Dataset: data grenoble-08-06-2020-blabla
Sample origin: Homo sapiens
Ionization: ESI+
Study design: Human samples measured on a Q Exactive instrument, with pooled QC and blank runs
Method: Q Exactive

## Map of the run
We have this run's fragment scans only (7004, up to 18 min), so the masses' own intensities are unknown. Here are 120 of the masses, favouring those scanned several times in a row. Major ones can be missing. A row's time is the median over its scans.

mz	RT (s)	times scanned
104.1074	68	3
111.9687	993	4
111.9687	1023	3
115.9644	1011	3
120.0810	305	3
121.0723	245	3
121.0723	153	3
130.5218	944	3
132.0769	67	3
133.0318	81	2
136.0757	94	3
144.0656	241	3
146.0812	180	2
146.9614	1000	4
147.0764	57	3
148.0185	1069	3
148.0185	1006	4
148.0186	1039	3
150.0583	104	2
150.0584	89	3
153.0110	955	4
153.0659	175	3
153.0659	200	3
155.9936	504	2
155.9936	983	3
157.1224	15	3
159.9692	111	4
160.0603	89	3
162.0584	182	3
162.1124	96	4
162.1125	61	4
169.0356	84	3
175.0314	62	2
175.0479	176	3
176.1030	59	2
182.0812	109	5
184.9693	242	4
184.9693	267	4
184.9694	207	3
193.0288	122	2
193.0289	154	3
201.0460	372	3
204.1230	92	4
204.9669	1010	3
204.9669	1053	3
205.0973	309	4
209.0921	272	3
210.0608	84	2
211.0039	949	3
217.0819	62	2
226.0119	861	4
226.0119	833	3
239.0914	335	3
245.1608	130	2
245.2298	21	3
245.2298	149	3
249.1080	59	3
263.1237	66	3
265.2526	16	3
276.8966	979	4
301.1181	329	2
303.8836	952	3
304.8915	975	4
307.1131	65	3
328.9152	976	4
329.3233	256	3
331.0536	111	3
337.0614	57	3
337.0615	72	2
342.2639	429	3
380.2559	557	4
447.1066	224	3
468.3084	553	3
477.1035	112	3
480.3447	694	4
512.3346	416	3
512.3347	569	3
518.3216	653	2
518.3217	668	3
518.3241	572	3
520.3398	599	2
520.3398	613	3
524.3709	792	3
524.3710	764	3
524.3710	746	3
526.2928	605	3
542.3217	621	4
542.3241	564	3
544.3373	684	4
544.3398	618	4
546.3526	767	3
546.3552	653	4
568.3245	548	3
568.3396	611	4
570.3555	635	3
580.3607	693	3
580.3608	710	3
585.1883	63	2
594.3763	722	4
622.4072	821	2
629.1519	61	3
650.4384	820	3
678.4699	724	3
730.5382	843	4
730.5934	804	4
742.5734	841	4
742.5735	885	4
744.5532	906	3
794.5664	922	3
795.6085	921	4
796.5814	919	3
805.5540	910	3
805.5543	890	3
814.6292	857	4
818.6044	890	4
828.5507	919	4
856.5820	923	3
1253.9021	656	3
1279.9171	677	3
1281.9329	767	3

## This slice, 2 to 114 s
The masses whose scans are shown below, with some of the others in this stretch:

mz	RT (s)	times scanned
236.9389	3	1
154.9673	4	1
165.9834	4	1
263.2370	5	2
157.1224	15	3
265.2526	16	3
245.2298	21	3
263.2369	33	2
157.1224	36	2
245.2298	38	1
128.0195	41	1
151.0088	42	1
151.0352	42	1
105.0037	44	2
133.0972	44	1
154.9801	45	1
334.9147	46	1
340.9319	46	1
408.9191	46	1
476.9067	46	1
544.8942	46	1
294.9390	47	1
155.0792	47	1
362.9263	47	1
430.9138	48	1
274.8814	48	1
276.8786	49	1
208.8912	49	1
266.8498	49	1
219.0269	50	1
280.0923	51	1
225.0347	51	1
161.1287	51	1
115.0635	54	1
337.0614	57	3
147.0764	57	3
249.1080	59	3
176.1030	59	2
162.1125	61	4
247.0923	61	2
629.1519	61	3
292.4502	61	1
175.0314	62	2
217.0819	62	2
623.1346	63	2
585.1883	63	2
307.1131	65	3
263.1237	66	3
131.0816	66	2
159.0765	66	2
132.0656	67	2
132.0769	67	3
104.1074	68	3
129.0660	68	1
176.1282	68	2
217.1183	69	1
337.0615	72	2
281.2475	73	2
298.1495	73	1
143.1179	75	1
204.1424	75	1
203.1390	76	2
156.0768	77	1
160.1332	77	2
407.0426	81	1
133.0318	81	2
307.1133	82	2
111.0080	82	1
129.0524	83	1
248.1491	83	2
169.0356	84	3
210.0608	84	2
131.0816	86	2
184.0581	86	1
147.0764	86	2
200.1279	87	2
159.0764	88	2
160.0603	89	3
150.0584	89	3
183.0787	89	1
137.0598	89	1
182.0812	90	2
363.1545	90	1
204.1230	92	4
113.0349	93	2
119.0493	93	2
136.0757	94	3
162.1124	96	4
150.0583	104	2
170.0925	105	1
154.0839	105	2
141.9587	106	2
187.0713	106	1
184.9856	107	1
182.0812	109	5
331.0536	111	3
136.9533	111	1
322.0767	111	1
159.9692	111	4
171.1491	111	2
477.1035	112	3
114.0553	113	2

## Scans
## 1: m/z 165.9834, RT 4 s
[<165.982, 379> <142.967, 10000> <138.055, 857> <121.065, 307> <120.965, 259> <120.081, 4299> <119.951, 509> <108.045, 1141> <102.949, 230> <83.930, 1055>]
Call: Reads as chromium adduct ion (CrC4H6N2O2+). Estimated probability 0.56.

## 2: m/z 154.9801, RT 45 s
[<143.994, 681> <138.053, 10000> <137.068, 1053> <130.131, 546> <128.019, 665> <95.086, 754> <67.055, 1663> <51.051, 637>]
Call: No confident formula. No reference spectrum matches.

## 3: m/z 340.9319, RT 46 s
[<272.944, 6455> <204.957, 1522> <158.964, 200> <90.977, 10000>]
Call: Reads as inorganic or metal-containing ion. Estimated probability 0.80.

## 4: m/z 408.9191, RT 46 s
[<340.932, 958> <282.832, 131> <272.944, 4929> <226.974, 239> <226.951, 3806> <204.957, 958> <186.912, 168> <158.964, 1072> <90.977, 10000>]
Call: Reads as inorganic or metal-containing ion. Estimated probability 0.80.

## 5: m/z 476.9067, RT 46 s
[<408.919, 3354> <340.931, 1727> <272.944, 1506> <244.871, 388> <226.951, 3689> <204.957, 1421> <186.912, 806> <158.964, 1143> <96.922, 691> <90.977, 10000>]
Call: Reads as inorganic or metal-containing ion. Estimated probability 0.80.

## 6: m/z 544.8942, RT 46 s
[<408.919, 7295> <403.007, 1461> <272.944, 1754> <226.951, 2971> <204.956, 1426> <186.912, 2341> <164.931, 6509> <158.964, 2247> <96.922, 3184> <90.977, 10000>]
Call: Reads as inorganic or metal-containing ion. Estimated probability 0.80.

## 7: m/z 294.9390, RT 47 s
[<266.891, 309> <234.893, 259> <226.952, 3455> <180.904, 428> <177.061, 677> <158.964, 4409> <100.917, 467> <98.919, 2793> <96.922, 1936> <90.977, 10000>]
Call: Reads as salt cluster ion. Estimated probability 0.80.

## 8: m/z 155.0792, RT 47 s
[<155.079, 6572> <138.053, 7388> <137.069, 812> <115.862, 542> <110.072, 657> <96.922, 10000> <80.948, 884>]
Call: Tentative composition C5H12N2NaO2+.

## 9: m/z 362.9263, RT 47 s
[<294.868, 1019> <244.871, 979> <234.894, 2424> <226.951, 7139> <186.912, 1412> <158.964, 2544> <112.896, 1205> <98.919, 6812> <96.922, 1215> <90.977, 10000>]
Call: Reads as salt cluster ion. A better scan would help confirm this. Estimated probability 0.78.

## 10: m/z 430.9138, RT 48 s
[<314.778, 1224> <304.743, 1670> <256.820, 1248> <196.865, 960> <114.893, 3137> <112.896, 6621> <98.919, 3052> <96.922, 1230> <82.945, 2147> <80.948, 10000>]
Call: Reads as salt cluster ion. Estimated probability 0.80.

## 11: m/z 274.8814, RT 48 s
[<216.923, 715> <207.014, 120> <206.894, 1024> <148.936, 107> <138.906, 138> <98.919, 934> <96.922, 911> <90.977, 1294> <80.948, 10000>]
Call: Reads as inorganic or metal-containing ion. Estimated probability 0.80.

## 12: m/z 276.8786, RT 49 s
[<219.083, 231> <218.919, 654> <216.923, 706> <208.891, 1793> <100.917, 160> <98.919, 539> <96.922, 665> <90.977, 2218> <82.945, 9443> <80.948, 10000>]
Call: Reads as inorganic or metal-containing ion. Estimated probability 0.80.

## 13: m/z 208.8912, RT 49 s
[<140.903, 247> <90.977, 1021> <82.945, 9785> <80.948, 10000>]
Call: Reads as inorganic or metal-containing ion. Estimated probability 0.80.

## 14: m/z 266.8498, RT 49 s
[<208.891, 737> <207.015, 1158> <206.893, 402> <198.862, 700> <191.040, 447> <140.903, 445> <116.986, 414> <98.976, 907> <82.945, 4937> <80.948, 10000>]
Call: Reads as inorganic or metal-containing ion. Estimated probability 0.80.

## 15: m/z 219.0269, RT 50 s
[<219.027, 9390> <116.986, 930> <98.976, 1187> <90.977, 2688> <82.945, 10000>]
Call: Reads as inorganic or metal-containing ion. Estimated probability 0.65.

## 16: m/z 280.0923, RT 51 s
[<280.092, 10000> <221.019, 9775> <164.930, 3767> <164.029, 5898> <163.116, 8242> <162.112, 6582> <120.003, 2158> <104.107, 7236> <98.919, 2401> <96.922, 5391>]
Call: Mass differences fit C3H9N to 221.019. No confident formula. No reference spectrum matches.

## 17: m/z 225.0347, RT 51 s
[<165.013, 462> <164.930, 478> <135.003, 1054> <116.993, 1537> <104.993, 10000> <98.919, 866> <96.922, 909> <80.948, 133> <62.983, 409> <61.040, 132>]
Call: Ranked ion formulas (unconfirmed): C7H14O4PS+, score 0.12. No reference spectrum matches.

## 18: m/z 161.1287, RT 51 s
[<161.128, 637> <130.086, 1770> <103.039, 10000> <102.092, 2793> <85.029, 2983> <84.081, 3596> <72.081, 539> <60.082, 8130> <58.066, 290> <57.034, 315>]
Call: Tentative composition C7H17N2O2+. Estimated probability 0.59.
Peak assignments: 161.128: C7H17N2O2+ (precursor); 130.086: C6H12NO2+ (loss of CH5N); 102.092: C5H12NO+ (loss of C2H5NO); 85.029: C4H5O2+; 84.081: C5H10N+ (loss of C2H7NO2); 72.081: C4H10N+ (loss of C3H7NO2); 60.082: C3H10N+

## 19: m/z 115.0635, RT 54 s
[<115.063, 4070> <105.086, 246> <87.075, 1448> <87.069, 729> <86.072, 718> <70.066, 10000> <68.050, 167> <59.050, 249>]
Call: Low-mass fragments fit 70.066 C4H8N+. No confident formula. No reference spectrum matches.

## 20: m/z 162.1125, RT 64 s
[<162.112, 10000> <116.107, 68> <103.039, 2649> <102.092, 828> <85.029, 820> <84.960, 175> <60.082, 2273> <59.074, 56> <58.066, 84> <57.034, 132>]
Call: The ion is C7H16NO3+. Estimated probability 1.00. Class: Organonitrogen compounds.
Peak assignments: 162.112: C7H16NO3+ (precursor); 103.039: C4H7O3+ (loss of C3H9N); 102.092: C5H12NO+ (loss of C2H4O2); 85.029: C4H5O2+; 60.082: C3H10N+; 57.034: C3H5O+

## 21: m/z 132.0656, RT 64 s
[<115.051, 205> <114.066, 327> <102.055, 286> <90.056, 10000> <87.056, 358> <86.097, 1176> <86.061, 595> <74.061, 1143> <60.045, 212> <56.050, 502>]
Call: Ion C5H10NO3+, likely [M+H]+ of C5H9NO3; structure open. Estimated probability 0.97. Class: Carboxylic acids and derivatives.
Chance of each structure for C5H9NO3 [M+H]+: 25% N-acetylalanine, CC(=O)NC(C)C(=O)O; 75% something else
Peak assignments: 90.056: C3H8NO2+ (loss of C2H2O); 86.061: C4H8NO+ (loss of CH2O2); 74.061: C3H8NO+ (loss of C2H2O2); 56.050: C3H6N+ (loss of C2H4O3)

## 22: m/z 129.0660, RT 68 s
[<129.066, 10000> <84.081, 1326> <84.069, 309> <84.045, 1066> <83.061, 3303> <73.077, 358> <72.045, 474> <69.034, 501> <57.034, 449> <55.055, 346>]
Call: The ion is C5H9N2O2+. Estimated probability 1.00. Class: Carboxylic acids and derivatives.
Peak assignments: 129.066: C5H9N2O2+ (precursor); 84.045: C4H6NO+ (loss of CH3NO); 83.061: C4H7N2+ (loss of CH2O2); 73.077: C3H9N2+ (loss of C2O2); 72.045: C3H6NO+ (loss of C2H3NO); 69.034: C4H5O+ (loss of CH4N2O); 57.034: C3H5O+ (loss of C2H4N2O); 55.055: C4H7+ (loss of CH2N2O2)

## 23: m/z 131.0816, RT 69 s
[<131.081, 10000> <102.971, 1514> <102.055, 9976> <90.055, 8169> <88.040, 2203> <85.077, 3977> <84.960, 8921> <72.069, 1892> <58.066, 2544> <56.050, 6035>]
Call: The ion is C5H11N2O2+. Estimated probability 0.97. Class: Carboxylic acids and derivatives.
Peak assignments: 131.081: C5H11N2O2+ (precursor); 102.055: C4H8NO2+ (loss of CH3N); 90.055: C3H8NO2+ (loss of C2H3N); 88.040: C3H6NO2+ (loss of C2H5N); 85.077: C4H9N2+ (loss of CH2O2); 58.066: C3H8N+ (loss of C2H3NO2); 56.050: C3H6N+ (loss of C2H5NO2)

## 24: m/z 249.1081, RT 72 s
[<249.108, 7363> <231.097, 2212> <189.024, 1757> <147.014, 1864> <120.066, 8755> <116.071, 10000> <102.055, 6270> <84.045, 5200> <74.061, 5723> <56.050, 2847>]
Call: Ion C9H17N2O6+, likely [M+H]+ of C9H16N2O6; structure open. Estimated probability 0.92. Class: Carboxylic acids and derivatives.
Chance of each structure for C9H16N2O6 [M+H]+: 30% gamma-glutamylthreonine, CC(O)C(NC(=O)CCC(N)C(=O)O)C(=O)O; 70% something else
Peak assignments: 249.108: C9H17N2O6+ (precursor); 231.097: C9H15N2O5+ (loss of H2O); 120.066: C4H10NO3+; 116.071: C5H10NO2+; 102.055: C4H8NO2+; 84.045: C4H6NO+; 74.061: C3H8NO+; 56.050: C3H6N+

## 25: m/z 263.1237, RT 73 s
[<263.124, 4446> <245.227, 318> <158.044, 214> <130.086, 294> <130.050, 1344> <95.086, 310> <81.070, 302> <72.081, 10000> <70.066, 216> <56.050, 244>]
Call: Ion C10H19N2O6+, likely [M+H]+ of C10H18N2O6; structure open. Estimated probability 0.90. Class: Carboxylic acids and derivatives.
Chance of each structure for C10H18N2O6 [M+H]+: 17% CN(C)CCN(CC(=O)O)C(CC(=O)O)C(=O)O (in silico); 83% something else
Peak assignments: 263.124: C10H19N2O6+ (precursor); 130.050: C5H8NO3+; 72.081: C4H10N+

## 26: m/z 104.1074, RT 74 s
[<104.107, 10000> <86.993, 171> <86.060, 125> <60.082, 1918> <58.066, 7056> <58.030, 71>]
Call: The ion is C5H14NO+. Estimated probability 1.00. Class: Organonitrogen compounds.
Peak assignments: 104.107: C5H14NO+ (precursor); 60.082: C3H10N+ (loss of C2H4O); 58.066: C3H8N+ (loss of C2H6O)

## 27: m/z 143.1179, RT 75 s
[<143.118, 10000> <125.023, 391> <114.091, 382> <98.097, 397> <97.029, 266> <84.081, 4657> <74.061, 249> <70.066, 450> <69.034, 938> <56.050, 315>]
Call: The ion is C7H15N2O+. Possibly formed in the source. Estimated probability 0.99.
Peak assignments: 143.118: C7H15N2O+ (precursor); 114.091: C6H12NO+ (loss of CH3N); 98.097: C6H12N+ (loss of CH3NO); 84.081: C5H10N+ (loss of C2H5NO); 74.061: C3H8NO+ (loss of C4H7N); 70.066: C4H8N+ (loss of C3H7NO); 69.034: C4H5O+ (loss of C3H10N2); 56.050: C3H6N+ (loss of C4H9NO)

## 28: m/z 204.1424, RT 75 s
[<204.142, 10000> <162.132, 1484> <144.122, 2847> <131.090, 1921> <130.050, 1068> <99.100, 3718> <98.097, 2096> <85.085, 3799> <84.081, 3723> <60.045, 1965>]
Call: The ion is C9H19N2O3+. The selected precursor is its M+1 isotope peak.

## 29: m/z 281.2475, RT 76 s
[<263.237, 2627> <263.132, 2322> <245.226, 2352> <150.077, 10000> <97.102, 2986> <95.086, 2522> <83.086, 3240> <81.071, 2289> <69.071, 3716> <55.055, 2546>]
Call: The ion is C18H33O2+. Estimated probability 1.00. Class: Fatty Acyls.
Peak assignments: 97.102: C7H13+; 95.086: C7H11+; 83.086: C6H11+; 81.071: C6H9+; 69.071: C5H9+; 55.055: C4H7+

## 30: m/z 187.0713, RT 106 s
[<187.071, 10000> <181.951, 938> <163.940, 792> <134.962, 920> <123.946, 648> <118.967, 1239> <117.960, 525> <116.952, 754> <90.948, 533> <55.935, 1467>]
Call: Tentative composition C7H11N2O4+. The call may need more than this one scan.

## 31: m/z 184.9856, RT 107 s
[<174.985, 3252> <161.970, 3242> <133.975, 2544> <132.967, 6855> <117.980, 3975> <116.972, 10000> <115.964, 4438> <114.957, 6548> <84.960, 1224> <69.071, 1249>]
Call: Reads as inorganic or metal-containing ion. Estimated probability 0.80.

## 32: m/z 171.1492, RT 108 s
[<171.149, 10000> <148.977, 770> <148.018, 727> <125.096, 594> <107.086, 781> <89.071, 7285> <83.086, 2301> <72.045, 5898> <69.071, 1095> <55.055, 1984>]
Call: Ion C9H19N2O+, likely [M+H]+ of C9H18N2O; structure open. Estimated probability 0.88.
Chance of each structure for C9H18N2O [M+H]+: 48% 3-Cyclohexyl-1,1-dimethylurea, CN(C)C(=O)NC1CCCCC1; 52% something else
Peak assignments: 171.149: C9H19N2O+ (precursor); 125.096: C8H13O+ (loss of CH6N2); 107.086: C8H11+; 89.071: C3H9N2O+ (loss of C6H10); 83.086: C6H11+ (loss of C3H8N2O); 72.045: C3H6NO+ (loss of C6H13N); 69.071: C5H9+; 55.055: C4H7+

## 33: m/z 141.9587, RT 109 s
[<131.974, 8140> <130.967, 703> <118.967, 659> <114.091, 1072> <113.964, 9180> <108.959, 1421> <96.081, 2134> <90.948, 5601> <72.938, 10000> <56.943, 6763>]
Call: Reads as inorganic or metal-containing ion. Estimated probability 0.80.

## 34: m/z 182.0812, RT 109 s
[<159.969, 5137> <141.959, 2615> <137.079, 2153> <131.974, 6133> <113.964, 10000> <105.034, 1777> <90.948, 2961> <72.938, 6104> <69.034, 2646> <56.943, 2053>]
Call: The ion is C9H12NO3+. A better scan would help confirm this. Some main peaks are unassigned, so the spectrum may be mixed.

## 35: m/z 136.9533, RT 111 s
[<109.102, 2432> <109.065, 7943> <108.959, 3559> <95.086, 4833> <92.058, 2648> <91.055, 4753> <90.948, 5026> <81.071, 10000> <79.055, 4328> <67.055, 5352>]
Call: Reads as iron adduct ion (FeCH5O4+). Estimated probability 0.97.

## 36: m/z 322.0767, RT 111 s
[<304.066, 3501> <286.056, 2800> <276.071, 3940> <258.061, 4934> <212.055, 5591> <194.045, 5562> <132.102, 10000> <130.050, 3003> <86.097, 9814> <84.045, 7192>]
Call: Ion C11H16NO10+, likely [M+H]+ of C11H15NO10; structure open. Estimated probability 0.98. Class: Carboxylic acids and derivatives.
Chance of each structure for C11H15NO10 [M+H]+: 41% O=C(O)CCC(NC(=O)CC(O)(CC(=O)O)C(=O)O)C(=O)O; 8% O=C(O)CCC(NC(=O)C(O)(CC(=O)O)CC(=O)O)C(=O)O; 51% something else
Peak assignments: 304.066: C11H14NO9+ (loss of H2O); 286.056: C11H12NO8+ (loss of 2 H2O); 258.061: C10H12NO7+ (loss of CH2O2 + H2O); 194.045: C9H8NO4+; 130.050: C5H8NO3+; 86.097: C5H12N+; 84.045: C4H6NO+

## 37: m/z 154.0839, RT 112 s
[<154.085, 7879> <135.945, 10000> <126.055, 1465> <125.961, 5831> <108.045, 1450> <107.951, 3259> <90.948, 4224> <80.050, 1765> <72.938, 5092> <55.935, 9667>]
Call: Tentative composition C6H13NNaO2+. This ion alone may not settle the call. Some main peaks are unassigned, so the spectrum may be mixed.

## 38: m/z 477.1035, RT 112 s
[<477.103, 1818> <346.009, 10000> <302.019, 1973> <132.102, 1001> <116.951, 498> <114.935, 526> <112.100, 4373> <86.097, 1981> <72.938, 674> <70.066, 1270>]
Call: Reads as iron adduct ion (FeC16H27N3O10+). Estimated probability 0.51.

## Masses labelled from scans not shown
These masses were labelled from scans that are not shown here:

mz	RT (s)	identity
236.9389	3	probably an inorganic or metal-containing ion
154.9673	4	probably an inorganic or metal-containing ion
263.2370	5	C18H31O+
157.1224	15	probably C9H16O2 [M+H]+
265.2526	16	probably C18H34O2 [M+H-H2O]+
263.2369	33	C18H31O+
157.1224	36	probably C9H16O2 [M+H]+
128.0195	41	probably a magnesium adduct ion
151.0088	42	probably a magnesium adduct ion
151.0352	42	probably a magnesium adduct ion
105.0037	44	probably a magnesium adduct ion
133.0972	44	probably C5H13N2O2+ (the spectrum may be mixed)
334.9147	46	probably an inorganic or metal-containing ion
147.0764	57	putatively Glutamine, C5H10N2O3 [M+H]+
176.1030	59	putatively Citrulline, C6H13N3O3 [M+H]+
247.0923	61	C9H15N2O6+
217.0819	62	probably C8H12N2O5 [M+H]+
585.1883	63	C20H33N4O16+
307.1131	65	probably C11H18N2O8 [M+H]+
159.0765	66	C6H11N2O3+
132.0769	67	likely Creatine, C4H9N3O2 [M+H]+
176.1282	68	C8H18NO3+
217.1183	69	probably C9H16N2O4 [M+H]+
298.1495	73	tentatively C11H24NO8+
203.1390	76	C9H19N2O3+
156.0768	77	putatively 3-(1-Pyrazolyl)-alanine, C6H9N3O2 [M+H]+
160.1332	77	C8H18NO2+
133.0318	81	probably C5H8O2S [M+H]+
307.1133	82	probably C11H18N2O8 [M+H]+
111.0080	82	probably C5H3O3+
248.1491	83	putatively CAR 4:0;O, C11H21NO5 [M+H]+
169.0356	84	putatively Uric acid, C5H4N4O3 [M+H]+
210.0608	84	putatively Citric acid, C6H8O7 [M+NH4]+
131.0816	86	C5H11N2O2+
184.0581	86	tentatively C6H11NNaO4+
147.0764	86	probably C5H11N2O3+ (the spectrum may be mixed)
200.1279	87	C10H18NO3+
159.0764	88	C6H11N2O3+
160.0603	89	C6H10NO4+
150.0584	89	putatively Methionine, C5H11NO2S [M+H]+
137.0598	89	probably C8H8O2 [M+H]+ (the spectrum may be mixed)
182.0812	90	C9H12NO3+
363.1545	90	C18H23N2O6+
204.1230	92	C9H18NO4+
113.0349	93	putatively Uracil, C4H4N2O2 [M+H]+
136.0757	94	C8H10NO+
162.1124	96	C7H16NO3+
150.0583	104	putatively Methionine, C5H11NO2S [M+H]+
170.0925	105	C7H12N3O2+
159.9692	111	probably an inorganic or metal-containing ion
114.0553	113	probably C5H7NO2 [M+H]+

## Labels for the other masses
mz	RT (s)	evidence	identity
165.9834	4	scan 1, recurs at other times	probably a chromium adduct ion (perhaps background, or a peak's tail)
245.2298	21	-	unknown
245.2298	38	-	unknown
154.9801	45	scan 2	unknown
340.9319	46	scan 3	probably an inorganic or metal-containing ion
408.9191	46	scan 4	probably an inorganic or metal-containing ion
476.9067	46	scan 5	probably an inorganic or metal-containing ion
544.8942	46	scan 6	probably an inorganic or metal-containing ion
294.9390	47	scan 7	probably a salt cluster ion
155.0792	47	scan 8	tentatively C5H12N2NaO2+
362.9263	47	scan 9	probably a salt cluster ion
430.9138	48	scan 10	probably a salt cluster ion
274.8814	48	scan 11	probably an inorganic or metal-containing ion
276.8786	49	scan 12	probably an inorganic or metal-containing ion
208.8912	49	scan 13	probably an inorganic or metal-containing ion
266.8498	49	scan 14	probably an inorganic or metal-containing ion
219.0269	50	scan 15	probably an inorganic or metal-containing ion
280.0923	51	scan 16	unknown
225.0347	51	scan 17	unknown
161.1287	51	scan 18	tentatively C7H17N2O2+
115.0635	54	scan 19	unknown
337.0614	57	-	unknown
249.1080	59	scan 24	probably C9H16N2O6 [M+H]+
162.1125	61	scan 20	C7H16NO3+
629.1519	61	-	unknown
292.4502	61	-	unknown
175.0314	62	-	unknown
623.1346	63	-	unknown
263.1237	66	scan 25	probably C10H18N2O6 [M+H]+
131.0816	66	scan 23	C5H11N2O2+
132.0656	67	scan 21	probably C5H9NO3 [M+H]+
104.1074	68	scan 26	C5H14NO+
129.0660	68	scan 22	C5H9N2O2+
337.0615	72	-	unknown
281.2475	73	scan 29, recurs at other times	C18H33O2+ (perhaps background, or a peak's tail)
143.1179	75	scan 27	C7H15N2O+
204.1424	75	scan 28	perhaps an isotope peak of C9H19N2O3+
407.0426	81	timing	probably [2M+Na]+ of the molecule that gives 210.0608 (putatively Citric acid)
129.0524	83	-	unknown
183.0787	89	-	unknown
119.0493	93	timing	probably [M+H-H2O]+ of the molecule that gives 137.0598 (C8H8O2)
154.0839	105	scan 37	tentatively C6H13NNaO2+ (the spectrum may be mixed)
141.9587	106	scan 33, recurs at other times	probably an inorganic or metal-containing ion (perhaps background, or a peak's tail)
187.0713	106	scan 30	tentatively C7H11N2O4+
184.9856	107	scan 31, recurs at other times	probably an inorganic or metal-containing ion (perhaps background, or a peak's tail)
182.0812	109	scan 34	probably C9H12NO3+ (the spectrum may be mixed)
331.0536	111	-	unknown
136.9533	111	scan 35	probably an iron adduct ion
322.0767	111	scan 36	probably C11H15NO10 [M+H]+
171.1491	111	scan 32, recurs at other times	probably C9H18N2O [M+H]+ (perhaps background, or a peak's tail)
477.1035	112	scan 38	probably an iron adduct ion

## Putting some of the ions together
- At 84 s, 2 masses probably come from one molecule, putatively Citric acid (C6H8O7): 210.0608 [M+NH4]+ and 407.0426 [2M+Na]+.
- At 89 s, 2 masses probably come from one molecule, C8H8O2: 137.0598 [M+H]+ and 119.0493 [M+H-H2O]+.